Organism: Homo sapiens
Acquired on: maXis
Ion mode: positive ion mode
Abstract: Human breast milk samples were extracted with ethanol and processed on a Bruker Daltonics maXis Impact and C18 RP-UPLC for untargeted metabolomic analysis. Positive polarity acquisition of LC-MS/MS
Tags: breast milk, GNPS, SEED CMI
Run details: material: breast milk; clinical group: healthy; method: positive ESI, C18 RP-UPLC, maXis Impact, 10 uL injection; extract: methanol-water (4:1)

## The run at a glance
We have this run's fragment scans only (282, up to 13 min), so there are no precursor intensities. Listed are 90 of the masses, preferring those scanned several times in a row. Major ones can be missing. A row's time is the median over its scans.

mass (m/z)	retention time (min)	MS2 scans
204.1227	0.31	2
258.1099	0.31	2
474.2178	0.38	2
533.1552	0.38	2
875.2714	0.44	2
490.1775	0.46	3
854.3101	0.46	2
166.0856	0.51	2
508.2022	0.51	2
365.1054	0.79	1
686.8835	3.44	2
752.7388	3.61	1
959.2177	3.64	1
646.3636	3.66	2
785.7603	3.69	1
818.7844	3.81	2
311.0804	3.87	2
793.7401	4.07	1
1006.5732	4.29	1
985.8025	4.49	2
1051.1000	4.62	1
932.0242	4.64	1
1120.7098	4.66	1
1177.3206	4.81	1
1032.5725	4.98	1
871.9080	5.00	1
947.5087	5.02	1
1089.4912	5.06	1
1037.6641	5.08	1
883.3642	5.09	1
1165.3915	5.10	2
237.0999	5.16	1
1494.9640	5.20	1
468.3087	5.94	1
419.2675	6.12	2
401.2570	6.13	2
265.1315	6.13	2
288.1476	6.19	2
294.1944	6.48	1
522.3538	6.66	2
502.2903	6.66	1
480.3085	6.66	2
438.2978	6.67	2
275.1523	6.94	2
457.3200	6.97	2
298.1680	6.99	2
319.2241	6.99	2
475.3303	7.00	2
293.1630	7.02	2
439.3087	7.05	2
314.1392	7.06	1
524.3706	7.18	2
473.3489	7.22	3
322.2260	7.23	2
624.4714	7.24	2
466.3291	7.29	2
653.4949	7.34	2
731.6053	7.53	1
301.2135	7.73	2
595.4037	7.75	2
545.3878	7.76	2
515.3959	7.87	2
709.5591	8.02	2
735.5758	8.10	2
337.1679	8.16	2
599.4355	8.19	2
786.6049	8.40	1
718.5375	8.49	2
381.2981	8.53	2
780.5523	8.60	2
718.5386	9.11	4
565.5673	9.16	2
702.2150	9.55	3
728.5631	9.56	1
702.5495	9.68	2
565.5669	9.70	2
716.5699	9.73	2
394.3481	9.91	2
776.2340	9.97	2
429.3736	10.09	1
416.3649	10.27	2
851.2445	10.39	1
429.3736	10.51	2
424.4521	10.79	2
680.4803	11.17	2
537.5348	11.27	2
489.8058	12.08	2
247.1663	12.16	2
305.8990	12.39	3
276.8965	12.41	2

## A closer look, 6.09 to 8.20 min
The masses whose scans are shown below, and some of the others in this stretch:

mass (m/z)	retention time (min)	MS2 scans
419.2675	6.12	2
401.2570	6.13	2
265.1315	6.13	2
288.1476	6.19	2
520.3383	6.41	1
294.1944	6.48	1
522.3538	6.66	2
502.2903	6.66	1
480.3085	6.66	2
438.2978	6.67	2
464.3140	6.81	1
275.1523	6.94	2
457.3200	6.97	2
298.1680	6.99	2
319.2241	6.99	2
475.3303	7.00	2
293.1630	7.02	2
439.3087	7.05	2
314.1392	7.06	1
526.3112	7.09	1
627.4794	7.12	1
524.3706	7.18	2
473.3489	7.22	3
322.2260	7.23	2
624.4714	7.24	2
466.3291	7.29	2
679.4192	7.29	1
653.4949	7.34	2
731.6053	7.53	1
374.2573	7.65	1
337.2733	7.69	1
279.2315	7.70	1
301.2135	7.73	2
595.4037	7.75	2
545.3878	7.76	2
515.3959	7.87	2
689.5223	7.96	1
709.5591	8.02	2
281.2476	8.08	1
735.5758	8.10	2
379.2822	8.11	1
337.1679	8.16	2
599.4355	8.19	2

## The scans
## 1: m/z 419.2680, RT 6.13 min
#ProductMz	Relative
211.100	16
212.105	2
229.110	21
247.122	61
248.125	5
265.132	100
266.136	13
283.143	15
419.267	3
Formula candidates: C19H39N4O4S+ 0.11. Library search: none.

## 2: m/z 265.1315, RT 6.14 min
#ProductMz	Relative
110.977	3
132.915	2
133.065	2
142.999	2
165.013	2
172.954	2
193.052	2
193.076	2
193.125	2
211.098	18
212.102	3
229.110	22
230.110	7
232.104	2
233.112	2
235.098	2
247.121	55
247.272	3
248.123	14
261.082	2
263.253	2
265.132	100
Losses from the precursor: H2O to 247.121, 2 H2O to 229.110. Formula: undetermined. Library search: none.

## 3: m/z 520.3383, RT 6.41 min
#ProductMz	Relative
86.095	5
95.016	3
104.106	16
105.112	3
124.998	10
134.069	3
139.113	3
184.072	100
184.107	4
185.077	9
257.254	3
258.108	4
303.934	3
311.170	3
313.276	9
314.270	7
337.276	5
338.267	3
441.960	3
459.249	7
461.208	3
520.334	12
Tentatively the lipid LPC 18:2 (C26H50NO7P, [M+H]+). This scan alone may not settle the call. Confidence 0.61.
Fragment ions:
520.334 precursor
314.270 C18H36NO3+
104.106 C5H14NO+

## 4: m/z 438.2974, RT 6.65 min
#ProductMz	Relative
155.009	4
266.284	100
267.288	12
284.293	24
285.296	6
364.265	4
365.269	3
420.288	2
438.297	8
Tentatively the lipid LPE O-16:1 (C21H44NO6P, [M+H]+). This scan alone may not settle the call. Confidence 0.61.
Fragment ions:
438.297 precursor
284.293 C18H38NO+
266.284 C18H36N+

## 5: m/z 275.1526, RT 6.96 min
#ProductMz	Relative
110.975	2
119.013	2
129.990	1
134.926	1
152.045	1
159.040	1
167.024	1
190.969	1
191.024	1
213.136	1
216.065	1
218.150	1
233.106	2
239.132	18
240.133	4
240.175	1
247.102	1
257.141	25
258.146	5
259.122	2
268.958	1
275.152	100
Losses from the precursor: H2O to 257.141, 2 H2O to 239.132. Formula: undetermined. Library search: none.

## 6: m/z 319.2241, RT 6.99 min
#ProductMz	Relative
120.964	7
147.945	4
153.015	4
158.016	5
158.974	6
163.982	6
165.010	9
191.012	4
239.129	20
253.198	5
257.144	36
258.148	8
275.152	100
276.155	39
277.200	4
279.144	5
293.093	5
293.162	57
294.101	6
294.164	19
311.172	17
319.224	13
Ion formula C18H32NaO3+; adduct and structure open. This ion alone may not settle the call. Much of the strong signal is not assigned to this ion.

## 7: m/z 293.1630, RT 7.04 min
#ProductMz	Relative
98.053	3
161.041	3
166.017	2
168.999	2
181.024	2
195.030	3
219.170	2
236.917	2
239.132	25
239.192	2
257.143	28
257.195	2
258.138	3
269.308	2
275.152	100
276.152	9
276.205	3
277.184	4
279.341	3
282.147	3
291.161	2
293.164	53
Losses from the precursor: H2O to 275.152, 2 H2O to 257.143, 3 H2O to 239.132. Formula: undetermined. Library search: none.

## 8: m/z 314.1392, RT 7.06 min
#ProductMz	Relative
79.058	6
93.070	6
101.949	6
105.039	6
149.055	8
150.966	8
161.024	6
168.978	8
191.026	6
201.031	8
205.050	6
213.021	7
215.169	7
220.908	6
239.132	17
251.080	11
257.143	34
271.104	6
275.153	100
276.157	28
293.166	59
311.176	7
Tentative composition C18H20NO4+. This scan alone may not settle the call. Much of the strong signal is not assigned to this ion.

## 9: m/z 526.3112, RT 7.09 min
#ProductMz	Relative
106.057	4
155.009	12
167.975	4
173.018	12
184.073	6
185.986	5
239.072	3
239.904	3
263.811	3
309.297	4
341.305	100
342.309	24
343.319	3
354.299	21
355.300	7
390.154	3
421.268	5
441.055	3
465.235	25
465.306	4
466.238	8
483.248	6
Probably LPS 18:0, C24H48NO9P, as [M+H]+. Confidence 0.76.
Fragment ions:
354.299 C21H40NO3+
341.305 C21H41O3+
184.073 C5H15NO4P+

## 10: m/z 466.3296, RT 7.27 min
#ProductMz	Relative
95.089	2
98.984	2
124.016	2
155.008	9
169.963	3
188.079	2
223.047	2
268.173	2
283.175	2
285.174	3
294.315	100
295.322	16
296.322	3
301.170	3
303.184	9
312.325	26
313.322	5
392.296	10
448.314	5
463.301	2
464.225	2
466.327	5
Probably LPE O-18:1, C23H48NO6P, as [M+H]+. This scan alone may not settle the call. Confidence 0.71.
Fragment ions:
466.327 precursor
312.325 C20H42NO+
294.315 C20H40N+

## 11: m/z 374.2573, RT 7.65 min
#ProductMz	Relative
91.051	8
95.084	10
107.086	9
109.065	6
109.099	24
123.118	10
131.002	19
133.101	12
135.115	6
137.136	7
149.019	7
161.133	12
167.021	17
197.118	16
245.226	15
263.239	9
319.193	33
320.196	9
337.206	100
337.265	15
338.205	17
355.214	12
By mass alone: 161.133 C12H17+, 133.101 C10H13+, 109.065 C7H9O+, 107.086 C8H11+. Formula: undetermined. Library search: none.

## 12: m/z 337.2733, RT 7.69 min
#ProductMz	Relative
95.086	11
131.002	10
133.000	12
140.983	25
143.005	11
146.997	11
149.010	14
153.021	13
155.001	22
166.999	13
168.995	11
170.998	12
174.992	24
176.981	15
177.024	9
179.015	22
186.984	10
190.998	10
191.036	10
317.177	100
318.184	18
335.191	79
Tentative composition C21H37O3+. Much of the strong signal is not assigned to this ion.

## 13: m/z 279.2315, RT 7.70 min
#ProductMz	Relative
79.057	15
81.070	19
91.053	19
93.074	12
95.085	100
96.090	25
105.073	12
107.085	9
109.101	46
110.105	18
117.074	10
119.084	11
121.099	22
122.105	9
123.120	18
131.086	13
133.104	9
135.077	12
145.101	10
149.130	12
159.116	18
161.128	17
Ion formula C18H31O2+; adduct and structure open. This scan alone may not settle the call.

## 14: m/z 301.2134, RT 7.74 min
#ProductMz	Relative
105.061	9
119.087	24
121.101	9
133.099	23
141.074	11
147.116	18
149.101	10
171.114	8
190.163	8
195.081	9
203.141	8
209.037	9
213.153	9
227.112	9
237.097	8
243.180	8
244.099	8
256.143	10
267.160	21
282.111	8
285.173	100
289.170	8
Tentative composition C18H30NaO2+. This scan alone may not settle the call. Much of the strong signal is not assigned to this ion.

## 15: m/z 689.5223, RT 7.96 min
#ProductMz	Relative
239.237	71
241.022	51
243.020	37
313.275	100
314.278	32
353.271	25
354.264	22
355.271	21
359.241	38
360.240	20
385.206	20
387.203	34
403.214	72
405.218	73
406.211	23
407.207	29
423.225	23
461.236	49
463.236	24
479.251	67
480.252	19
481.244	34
Formula: undetermined. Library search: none.

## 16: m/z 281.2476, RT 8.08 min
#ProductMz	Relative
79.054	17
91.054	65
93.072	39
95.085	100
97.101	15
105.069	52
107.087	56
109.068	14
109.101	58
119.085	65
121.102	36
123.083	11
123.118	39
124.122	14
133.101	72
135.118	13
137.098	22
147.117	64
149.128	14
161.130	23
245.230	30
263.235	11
Ion formula C18H33O2+; adduct and structure open. This scan alone may not settle the call. Confidence 0.98.
Fragment ions:
147.117 C11H15+
133.101 C10H13+
119.085 C9H11+
109.101 C8H13+
105.069 C8H9+
97.101 C7H13+
95.085 C7H11+
91.054 C7H7+
79.054 C6H7+

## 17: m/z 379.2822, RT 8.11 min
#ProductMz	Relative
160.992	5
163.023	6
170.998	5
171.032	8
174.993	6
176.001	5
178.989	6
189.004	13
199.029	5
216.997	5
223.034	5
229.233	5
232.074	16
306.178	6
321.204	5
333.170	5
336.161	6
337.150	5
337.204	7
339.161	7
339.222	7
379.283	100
Ion formula C21H40NaO4+; adduct and structure open. This ion alone may not settle the call.

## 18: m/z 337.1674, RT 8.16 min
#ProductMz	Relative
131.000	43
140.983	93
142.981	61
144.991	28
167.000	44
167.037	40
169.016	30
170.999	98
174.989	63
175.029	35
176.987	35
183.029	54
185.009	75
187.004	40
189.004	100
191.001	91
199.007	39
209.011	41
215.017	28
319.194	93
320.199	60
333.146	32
Reads as metal adduct ion. This scan alone may not settle the call. Confidence 0.67.

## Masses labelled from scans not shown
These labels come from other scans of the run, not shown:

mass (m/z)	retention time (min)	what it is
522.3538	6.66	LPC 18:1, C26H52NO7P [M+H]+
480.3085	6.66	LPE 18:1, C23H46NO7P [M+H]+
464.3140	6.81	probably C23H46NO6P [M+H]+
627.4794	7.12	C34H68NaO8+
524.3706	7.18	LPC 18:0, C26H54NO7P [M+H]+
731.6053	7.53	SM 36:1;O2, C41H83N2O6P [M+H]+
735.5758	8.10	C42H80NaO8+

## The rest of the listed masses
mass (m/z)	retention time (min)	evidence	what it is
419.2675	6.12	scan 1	unknown
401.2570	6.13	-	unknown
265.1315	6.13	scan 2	unknown
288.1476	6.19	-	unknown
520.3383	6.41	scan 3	tentatively LPC 18:2, C26H50NO7P [M+H]+
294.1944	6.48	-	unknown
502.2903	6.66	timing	probably [M+Na]+ of the molecule that gives 480.3085 (LPE 18:1)
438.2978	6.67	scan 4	tentatively LPE O-16:1, C21H44NO6P [M+H]+
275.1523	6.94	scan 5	unknown
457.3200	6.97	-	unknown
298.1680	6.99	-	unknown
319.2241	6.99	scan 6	probably C18H32NaO3+ (the spectrum may be mixed)
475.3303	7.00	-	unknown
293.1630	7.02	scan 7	unknown
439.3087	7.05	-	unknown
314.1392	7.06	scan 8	tentatively C18H20NO4+ (the spectrum may be mixed)
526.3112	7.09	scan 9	likely LPS 18:0, C24H48NO9P [M+H]+
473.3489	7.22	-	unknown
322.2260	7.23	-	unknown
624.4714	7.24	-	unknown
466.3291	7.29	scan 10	likely LPE O-18:1, C23H48NO6P [M+H]+
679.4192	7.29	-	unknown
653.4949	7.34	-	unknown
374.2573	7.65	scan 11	unknown
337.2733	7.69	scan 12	tentatively C21H37O3+ (the spectrum may be mixed)
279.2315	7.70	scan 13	probably C18H31O2+
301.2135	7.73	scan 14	tentatively C18H30NaO2+ (the spectrum may be mixed)
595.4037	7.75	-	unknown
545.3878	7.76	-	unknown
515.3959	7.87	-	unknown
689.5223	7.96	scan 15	unknown
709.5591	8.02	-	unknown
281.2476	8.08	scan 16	probably C18H33O2+
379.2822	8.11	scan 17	probably C21H40NaO4+
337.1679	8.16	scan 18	probably a metal adduct ion
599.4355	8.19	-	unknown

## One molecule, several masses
- At 6.66 min, 2 masses probably come from one molecule, LPE 18:1 (C23H46NO7P): 480.3085 [M+H]+ and 502.2903 [M+Na]+.